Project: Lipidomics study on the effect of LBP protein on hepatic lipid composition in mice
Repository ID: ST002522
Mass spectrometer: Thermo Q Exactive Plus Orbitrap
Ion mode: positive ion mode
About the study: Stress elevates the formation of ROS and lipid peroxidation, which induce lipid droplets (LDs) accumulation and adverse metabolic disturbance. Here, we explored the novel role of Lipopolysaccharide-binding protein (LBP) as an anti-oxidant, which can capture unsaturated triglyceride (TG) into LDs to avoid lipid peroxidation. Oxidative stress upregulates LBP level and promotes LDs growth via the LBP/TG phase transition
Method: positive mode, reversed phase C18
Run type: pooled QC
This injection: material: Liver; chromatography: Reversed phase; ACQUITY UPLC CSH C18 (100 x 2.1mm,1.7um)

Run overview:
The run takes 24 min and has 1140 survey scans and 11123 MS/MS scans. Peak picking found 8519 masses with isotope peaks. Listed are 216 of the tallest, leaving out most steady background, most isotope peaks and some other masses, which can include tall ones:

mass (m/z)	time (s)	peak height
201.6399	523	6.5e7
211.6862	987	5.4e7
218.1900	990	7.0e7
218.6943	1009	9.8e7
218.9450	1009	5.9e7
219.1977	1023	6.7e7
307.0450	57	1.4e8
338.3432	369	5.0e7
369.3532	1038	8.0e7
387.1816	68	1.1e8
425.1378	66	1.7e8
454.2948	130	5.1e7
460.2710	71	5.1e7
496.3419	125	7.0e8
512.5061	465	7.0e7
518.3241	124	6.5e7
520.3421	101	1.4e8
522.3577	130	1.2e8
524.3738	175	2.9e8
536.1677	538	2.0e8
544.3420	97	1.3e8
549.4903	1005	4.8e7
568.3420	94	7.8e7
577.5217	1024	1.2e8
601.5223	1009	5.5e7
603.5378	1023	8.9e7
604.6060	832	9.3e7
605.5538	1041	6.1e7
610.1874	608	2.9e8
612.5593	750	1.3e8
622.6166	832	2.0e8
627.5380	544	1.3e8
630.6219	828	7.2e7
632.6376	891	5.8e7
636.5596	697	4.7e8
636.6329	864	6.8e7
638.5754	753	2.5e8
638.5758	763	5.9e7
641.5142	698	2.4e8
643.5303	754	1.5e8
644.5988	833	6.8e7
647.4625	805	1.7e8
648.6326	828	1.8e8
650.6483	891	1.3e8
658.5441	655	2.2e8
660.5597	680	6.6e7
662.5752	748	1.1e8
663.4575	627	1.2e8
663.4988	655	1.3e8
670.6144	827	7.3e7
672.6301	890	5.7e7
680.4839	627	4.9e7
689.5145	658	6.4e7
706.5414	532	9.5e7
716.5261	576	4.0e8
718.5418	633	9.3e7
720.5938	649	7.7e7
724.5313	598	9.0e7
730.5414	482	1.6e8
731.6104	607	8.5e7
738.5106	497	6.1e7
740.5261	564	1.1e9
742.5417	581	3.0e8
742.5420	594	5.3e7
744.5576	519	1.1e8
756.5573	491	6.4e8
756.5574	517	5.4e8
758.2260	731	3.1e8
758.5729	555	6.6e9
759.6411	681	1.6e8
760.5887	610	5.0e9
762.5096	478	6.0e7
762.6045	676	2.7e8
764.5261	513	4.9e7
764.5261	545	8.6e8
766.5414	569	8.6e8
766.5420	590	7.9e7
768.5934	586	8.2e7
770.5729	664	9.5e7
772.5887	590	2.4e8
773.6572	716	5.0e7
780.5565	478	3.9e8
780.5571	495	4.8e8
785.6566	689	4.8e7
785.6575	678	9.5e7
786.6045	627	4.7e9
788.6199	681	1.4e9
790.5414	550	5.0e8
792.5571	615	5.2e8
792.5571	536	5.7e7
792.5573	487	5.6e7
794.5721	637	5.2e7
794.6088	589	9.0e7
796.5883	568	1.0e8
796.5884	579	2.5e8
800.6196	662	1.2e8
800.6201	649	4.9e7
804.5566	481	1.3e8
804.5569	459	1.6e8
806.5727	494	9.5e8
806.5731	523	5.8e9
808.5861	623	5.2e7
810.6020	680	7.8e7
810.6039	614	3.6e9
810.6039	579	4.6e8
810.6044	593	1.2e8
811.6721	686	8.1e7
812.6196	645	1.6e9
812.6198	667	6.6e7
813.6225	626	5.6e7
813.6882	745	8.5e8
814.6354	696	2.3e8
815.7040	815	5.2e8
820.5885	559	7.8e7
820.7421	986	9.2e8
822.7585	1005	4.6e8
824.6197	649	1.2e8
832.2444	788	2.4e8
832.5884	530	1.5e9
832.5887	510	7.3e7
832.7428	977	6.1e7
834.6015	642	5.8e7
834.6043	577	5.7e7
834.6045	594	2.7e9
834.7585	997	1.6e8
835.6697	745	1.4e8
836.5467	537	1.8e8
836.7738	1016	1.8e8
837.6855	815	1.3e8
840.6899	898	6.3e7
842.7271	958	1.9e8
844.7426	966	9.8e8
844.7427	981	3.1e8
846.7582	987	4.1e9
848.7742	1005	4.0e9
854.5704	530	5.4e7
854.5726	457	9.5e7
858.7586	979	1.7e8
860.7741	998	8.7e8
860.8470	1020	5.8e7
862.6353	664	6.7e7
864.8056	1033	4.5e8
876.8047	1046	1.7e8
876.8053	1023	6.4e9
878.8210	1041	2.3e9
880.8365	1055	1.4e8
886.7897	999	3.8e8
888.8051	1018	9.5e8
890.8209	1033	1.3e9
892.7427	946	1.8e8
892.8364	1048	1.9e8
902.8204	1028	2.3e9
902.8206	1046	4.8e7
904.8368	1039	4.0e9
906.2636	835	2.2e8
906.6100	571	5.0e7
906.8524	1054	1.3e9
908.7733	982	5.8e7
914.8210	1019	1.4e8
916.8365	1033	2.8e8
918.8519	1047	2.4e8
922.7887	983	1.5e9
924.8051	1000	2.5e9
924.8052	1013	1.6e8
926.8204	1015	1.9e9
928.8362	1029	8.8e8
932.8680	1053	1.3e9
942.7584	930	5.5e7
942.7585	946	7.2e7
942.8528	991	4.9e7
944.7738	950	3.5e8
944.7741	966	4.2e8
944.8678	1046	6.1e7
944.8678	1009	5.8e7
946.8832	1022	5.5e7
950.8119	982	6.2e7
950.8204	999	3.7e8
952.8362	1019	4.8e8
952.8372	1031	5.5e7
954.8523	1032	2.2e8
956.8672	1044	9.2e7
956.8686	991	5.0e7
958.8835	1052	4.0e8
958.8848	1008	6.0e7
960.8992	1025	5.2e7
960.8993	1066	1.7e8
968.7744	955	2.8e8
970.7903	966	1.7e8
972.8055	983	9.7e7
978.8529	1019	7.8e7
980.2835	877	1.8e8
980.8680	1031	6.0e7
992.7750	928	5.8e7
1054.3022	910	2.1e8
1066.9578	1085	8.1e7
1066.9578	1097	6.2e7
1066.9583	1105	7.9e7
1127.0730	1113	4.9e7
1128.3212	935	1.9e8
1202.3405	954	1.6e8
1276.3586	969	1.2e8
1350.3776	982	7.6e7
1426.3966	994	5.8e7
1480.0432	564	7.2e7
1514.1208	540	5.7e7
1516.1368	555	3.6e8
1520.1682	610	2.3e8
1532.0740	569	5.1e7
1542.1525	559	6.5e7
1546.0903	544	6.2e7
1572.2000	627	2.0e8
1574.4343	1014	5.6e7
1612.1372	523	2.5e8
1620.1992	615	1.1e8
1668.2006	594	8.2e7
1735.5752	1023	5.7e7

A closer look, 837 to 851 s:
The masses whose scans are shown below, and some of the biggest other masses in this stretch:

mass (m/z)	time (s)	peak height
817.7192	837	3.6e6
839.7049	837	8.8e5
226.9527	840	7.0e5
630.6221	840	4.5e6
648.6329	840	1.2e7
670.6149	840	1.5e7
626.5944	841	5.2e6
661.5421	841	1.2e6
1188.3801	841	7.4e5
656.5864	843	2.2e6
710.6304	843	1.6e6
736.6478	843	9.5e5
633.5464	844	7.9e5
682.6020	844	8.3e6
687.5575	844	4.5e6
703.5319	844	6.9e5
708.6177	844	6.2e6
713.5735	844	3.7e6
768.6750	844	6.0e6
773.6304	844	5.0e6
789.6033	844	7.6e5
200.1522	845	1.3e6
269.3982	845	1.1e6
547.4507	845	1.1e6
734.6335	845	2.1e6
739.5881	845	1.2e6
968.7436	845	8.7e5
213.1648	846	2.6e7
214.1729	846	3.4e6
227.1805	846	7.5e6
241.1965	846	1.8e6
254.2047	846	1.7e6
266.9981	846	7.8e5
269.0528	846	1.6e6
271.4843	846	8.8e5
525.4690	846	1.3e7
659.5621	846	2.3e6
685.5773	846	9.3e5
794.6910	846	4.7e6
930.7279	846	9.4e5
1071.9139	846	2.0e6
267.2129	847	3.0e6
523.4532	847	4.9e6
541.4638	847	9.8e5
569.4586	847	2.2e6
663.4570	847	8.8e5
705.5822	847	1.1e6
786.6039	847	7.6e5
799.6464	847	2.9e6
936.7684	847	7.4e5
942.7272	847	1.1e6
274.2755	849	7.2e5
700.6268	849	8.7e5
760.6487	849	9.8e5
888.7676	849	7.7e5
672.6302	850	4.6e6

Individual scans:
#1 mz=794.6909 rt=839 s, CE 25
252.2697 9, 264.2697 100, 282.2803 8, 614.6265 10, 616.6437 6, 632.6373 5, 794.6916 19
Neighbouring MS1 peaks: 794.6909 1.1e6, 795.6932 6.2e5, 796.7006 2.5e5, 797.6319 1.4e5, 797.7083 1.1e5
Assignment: Composition C48H92NO7+; not identified further.

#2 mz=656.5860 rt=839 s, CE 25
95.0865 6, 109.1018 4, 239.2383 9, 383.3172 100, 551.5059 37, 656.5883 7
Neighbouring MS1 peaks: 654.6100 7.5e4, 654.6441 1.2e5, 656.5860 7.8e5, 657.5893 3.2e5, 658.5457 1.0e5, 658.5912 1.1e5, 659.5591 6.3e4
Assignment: Composition C39H78NO6+; not identified further.

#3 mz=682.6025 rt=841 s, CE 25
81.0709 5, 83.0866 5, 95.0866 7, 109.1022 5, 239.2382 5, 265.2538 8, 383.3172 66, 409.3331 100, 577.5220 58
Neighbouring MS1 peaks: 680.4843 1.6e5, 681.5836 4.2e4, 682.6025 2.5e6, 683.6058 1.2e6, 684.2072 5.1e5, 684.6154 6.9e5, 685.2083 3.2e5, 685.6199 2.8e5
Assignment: Likely formula C41H76O6 ([M+NH4]+, ion C41H80NO6+). Class: Glycerolipids.

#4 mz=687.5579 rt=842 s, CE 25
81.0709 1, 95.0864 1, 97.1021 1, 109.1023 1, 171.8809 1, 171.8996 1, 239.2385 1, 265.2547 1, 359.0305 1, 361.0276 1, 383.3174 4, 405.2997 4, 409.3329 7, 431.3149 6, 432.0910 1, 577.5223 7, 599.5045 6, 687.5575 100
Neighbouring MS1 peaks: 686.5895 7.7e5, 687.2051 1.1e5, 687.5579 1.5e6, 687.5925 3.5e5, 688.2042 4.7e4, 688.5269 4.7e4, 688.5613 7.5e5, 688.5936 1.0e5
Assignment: Comes out with scan 3, and together they fit one molecule, C41H76O6, as [M+NH4]+ there and [M+Na]+ here. So this ion is probably C41H76NaO6+.

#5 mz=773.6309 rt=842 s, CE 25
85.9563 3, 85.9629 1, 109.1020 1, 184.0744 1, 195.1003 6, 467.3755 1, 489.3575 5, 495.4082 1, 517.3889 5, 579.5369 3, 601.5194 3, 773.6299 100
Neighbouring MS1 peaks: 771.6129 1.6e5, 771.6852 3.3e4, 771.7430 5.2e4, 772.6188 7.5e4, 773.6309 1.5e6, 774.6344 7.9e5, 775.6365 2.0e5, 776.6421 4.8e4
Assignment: Likely formula C46H86O7 ([M+Na]+, ion C46H86NaO7+). Class: Glycerolipids.

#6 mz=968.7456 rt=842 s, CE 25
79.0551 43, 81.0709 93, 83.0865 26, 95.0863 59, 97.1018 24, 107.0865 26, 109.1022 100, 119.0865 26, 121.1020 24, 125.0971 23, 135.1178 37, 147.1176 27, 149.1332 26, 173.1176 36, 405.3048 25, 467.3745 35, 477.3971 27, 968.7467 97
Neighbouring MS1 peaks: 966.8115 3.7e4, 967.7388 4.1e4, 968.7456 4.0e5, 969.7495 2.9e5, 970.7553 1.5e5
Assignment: Low-mass fragments fit 135.1178 C10H15+, 109.1022 C8H13+, 95.0863 C7H11+, 81.0709 C6H9+, 79.0551 C6H7+. No formula scored well. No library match.

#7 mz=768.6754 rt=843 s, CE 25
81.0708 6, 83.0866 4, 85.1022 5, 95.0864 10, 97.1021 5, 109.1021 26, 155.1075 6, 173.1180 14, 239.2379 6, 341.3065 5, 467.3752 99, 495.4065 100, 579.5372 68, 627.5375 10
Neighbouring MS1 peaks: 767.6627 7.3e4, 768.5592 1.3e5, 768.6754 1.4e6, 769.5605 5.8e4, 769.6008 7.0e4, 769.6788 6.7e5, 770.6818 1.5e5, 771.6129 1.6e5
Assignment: Elutes with scan 5, and together they fit one molecule, C46H86O7, as [M+Na]+ there and [M+NH4]+ here. That would make the ion C46H90NO7+.

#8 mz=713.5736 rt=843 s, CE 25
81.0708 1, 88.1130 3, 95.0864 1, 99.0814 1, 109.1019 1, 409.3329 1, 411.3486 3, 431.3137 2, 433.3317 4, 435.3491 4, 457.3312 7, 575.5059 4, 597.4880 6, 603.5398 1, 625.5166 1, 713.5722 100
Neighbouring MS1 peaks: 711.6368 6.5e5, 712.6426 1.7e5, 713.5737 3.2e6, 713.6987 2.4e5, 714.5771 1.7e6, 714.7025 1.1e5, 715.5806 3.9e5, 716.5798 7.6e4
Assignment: Likely formula C43H78O6 ([M+Na]+, ion C43H78NaO6+). Class: Glycerolipids.

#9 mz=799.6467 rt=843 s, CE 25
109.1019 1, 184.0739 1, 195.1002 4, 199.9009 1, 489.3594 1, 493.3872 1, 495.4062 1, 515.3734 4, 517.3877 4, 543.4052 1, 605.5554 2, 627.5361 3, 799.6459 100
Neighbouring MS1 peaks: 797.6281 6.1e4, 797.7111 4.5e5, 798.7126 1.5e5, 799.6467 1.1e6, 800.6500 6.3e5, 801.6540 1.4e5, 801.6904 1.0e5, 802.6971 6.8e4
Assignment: Ion formula probably C48H88NaO7+.

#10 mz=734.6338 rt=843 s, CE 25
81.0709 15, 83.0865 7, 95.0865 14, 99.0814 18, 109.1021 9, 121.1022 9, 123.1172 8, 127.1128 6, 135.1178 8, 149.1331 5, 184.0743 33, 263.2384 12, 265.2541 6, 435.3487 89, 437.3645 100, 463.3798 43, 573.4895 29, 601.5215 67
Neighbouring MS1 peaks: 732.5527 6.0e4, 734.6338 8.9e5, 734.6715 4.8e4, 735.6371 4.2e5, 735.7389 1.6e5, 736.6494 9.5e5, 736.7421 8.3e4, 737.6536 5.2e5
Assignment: [M+NH4]+ of TG 42:3, C45H80O6 (rule-based lipid annotation).

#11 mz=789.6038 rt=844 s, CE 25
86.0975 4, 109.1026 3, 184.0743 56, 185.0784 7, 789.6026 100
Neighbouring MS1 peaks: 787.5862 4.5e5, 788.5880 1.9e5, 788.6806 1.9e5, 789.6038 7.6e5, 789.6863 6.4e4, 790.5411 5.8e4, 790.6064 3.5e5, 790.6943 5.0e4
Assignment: Elutes with scan 5, and the two masses fit one molecule, C46H86O7, as [M+Na]+ there and [M+K]+ here. Without that clue: Low-mass fragments fit 109.1026 C8H13+, 86.0975 C5H12N+. No formula scored well. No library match.

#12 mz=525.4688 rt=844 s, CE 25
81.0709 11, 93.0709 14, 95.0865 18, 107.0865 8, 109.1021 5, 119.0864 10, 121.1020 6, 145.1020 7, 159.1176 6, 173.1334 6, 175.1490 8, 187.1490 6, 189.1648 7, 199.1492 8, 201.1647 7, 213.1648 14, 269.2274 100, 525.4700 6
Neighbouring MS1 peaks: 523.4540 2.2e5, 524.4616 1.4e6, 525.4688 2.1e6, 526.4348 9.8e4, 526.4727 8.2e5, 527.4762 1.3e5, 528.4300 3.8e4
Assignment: Composition C36H61O2+; not identified further.

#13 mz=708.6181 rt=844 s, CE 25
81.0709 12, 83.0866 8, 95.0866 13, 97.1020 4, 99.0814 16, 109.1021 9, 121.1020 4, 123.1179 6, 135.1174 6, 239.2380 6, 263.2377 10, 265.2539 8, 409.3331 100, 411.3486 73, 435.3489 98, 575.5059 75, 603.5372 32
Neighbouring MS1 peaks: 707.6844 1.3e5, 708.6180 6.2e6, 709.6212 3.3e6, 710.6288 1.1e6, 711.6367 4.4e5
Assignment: Appears at about the same time as scan 8, and the two masses fit one molecule, C43H78O6, as [M+Na]+ there and [M+NH4]+ here. Lipid: TG 40:2 (C43H78O6, [M+NH4]+).

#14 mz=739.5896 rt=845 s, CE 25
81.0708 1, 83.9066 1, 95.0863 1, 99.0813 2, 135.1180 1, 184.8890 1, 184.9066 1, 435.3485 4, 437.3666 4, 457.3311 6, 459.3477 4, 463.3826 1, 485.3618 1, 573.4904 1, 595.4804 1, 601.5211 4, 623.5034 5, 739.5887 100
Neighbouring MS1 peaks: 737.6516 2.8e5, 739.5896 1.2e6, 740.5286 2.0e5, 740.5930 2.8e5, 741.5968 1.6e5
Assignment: Appears at about the same time as scan 10, and the two masses fit one molecule, C45H80O6, as [M+NH4]+ there and [M+Na]+ here. The ion is then C45H80NaO6+.

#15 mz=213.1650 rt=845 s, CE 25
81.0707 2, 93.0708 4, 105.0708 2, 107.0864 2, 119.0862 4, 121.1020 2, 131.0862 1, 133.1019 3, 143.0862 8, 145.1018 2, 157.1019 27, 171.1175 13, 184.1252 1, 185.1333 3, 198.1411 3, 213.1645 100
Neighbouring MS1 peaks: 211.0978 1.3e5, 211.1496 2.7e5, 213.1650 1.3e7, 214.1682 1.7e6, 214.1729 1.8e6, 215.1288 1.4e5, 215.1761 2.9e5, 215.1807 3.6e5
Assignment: Elutes with scan 12, which has this ion among its fragments, so it may be a piece broken off in the ion source. Going by this scan only: Composition C16H21+; not identified further.

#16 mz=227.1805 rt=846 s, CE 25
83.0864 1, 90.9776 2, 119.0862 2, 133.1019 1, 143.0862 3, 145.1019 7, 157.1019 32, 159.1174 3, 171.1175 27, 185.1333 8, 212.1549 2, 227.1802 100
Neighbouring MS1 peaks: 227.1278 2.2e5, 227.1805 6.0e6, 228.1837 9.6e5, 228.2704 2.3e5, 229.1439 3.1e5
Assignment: Composition C17H23+; not identified further.
Possible structures for C17H24O [M+H-H2O]+ (probability): 26% 1,1,4a,6-tetramethyl-3,4,9,9a-tetrahydro-2H-fluoren-9-ol, Cc1ccc2c(c1)C1(C)CCCC(C)(C)C1C2O; 8% 1,4a,7-trimethyl-2,3,4,9,10,10a-hexahydrophenanthren-1-ol, Cc1ccc2c(c1)CCC1C(C)(O)CCCC21C; 4% 1,4a,6-trimethyl-2,3,4,9,10,10a-hexahydrophenanthren-1-ol, Cc1ccc2c(c1)C1(C)CCCC(C)(O)C1CC2; 3% 1,1,4a,9-tetramethyl-2,3,4,9a-tetrahydrofluoren-9-ol, CC1(C)CCCC2(C)c3ccccc3C(C)(O)C12; 59% other

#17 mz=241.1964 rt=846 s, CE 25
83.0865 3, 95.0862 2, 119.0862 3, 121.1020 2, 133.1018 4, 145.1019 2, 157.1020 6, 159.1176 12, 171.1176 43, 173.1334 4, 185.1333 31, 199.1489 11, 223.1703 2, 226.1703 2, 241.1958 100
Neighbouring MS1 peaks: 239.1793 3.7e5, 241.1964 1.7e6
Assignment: Composition C18H25+; not identified further.

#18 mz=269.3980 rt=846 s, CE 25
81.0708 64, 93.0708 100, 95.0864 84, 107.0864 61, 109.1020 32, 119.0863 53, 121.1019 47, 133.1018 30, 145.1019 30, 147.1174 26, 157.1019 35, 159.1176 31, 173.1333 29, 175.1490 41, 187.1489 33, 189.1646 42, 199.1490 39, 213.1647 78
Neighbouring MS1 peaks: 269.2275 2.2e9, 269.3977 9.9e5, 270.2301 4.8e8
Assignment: No formula scored well. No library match. The spectrum may be mixed.

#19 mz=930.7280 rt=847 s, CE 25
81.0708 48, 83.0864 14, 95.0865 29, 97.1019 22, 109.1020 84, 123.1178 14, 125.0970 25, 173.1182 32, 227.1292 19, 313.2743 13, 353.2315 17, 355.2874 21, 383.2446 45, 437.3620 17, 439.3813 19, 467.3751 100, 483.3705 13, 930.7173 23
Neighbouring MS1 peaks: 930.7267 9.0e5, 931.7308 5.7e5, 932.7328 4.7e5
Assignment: Low-mass fragments fit 125.0970 C8H13O+, 109.1020 C8H13+, 97.1019 C7H13+, 95.0865 C7H11+, 81.0708 C6H9+. No formula scored well. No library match.

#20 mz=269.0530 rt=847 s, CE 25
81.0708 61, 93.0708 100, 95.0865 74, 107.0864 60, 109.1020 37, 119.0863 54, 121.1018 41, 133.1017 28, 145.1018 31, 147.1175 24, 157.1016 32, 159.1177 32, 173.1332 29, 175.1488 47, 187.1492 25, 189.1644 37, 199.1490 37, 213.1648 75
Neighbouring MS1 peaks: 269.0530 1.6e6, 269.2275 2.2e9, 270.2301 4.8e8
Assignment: No formula scored well. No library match. The spectrum may be mixed.

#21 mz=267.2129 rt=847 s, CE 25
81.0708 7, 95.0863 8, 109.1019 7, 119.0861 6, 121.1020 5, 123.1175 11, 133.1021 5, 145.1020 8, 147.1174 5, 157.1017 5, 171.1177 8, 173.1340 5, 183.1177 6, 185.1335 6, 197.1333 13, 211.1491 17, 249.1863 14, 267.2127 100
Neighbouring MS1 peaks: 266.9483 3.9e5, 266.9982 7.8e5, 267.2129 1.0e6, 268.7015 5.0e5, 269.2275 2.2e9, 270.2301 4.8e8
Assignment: Composition C20H27+; not identified further.

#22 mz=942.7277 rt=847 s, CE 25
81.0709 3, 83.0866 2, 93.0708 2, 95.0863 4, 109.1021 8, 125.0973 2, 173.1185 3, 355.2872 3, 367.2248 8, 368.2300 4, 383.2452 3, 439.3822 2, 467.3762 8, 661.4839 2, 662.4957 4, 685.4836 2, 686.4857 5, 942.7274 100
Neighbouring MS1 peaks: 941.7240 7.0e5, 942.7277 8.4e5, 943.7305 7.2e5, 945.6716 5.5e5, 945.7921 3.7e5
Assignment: Low-mass fragments fit 173.1185 C9H17O3+, 109.1021 C8H13+, 95.0863 C7H11+, 83.0866 C6H11+, 81.0709 C6H9+. No formula scored well. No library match.

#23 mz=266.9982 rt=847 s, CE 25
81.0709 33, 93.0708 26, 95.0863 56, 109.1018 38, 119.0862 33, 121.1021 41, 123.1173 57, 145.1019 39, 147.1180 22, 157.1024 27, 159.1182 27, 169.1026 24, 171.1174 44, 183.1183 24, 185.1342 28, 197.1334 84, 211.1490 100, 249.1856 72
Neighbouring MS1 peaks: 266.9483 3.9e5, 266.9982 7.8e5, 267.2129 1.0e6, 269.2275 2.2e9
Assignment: No formula scored well. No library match. The spectrum may be mixed.

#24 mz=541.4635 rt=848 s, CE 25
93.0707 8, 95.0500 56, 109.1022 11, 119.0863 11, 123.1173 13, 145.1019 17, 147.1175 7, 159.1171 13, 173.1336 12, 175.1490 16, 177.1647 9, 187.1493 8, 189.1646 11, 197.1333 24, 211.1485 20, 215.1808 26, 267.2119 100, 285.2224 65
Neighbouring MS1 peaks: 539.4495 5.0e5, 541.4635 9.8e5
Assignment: Composition C36H61O3+; not identified further.

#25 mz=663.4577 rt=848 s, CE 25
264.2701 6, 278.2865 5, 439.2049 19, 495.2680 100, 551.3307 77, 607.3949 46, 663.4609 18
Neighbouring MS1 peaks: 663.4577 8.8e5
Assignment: C42H63O4P, seen as [M+H]+. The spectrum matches Tris(2,4-di-tert-butylphenyl)phosphate, CC(C)(C)c1ccc(OP(=O)(Oc2ccc(C(C)(C)C)cc2C(C)(C)C)Oc2ccc(C(C)(C)C)cc2C(C)(C)C)c(C(C)(C)C)c1 (MSI level 2). Belongs to Organic phosphoric acids and derivatives.

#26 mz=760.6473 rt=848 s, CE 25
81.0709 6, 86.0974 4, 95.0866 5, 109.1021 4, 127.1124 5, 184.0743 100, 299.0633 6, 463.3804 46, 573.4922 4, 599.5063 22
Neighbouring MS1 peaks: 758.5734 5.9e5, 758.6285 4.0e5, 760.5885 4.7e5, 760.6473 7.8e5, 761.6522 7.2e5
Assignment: Level 3: TG 44:4 | C47H82O6 | [M+NH4]+.

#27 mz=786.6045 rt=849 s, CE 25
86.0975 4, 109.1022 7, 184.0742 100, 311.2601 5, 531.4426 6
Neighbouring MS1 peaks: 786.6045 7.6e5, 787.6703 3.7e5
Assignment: phosphatidylcholine; PC 36:2; C44H84NO8P; [M+H]+.

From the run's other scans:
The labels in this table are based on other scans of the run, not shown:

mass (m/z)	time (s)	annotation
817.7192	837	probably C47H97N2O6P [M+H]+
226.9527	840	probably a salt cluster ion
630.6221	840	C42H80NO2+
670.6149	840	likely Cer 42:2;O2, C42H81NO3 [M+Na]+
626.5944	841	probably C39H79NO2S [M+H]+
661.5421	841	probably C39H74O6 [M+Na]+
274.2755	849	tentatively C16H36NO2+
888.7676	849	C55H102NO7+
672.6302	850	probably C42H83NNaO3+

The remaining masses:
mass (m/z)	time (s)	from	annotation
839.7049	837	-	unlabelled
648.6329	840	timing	probably [M+H]+ of the molecule that gives 670.6149 (likely Cer 42:2;O2)
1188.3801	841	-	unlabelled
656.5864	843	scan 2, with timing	probably [M+NH4]+ of the molecule that gives 661.5421 (C39H74O6)
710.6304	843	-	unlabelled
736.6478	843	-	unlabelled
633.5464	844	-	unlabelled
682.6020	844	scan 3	probably C41H76O6 [M+NH4]+
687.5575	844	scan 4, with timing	probably [M+Na]+ of the molecule that gives 682.6020 (C41H76O6)
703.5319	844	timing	probably [M+K]+ of the molecule that gives 682.6020 (C41H76O6)
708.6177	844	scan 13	TG 40:2, C43H78O6 [M+NH4]+
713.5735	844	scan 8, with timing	probably [M+Na]+ of the molecule that gives 708.6177 (TG 40:2)
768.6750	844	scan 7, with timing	probably [M+NH4]+ of the molecule that gives 773.6304 (C46H86O7)
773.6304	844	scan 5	probably C46H86O7 [M+Na]+
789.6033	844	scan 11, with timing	probably [M+K]+ of the molecule that gives 773.6304 (C46H86O7)
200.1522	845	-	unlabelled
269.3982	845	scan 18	unlabelled
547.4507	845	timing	probably [M+Na]+ of the molecule that gives 525.4690 (C36H60O2)
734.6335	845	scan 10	TG 42:3, C45H80O6 [M+NH4]+
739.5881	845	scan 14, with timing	probably [M+Na]+ of the molecule that gives 734.6335 (TG 42:3)
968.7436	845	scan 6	unlabelled
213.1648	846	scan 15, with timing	C16H21+, probably an in-source fragment of the molecule that gives 525.4690 (C36H60O2)
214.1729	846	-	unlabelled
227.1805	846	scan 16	C17H23+
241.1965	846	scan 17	C18H25+
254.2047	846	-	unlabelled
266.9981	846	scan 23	unlabelled
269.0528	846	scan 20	unlabelled
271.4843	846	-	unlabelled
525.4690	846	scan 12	probably C36H61O2+, which with 547.4507, 1071.9139 and 213.1648 fits [M+H]+ of C36H60O2
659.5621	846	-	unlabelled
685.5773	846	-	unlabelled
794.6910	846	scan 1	probably C48H92NO7+
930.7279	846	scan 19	unlabelled
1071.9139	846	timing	probably [2M+Na]+ of the molecule that gives 525.4690 (C36H60O2)
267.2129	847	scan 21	C20H27+
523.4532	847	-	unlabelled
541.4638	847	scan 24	C36H61O3+
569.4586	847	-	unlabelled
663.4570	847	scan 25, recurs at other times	putatively Tris(2,4-di-tert-butylphenyl)phosphate, C42H63O4P [M+H]+, usually a lab contaminant (perhaps background, or a peak's tail)
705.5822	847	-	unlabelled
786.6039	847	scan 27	PC 36:2, C44H84NO8P [M+H]+
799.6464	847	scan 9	tentatively C48H88NaO7+
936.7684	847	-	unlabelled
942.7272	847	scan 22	unlabelled
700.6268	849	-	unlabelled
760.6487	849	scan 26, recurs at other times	TG 44:4, C47H82O6 [M+NH4]+ (perhaps background, or a peak's tail)

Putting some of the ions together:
- At 840 s, 2 masses probably come from one molecule, likely Cer 42:2;O2 (C42H81NO3): 670.6149 [M+Na]+ and 648.6329 [M+H]+.
- At 841 s, 2 masses probably come from one molecule, C39H74O6: 661.5421 [M+Na]+ and 656.5864 [M+NH4]+.
- At 844 s, 2 masses probably come from one molecule, TG 40:2 (C43H78O6): 708.6177 [M+NH4]+ and 713.5735 [M+Na]+.
- At 844 s, 3 masses probably come from one molecule, C41H76O6: 682.6020 [M+NH4]+, 687.5575 [M+Na]+ and 703.5319 [M+K]+.
- At 844 s, 3 masses probably come from one molecule, C46H86O7: 773.6304 [M+Na]+, 768.6750 [M+NH4]+ and 789.6033 [M+K]+.
- At 845 s, 2 masses probably come from one molecule, TG 42:3 (C45H80O6): 734.6335 [M+NH4]+ and 739.5881 [M+Na]+.
- At 846 s, 4 masses probably come from one molecule, C36H60O2: 525.4690 [M+H]+, 547.4507 [M+Na]+, 1071.9139 [2M+Na]+ and 213.1648 fragment.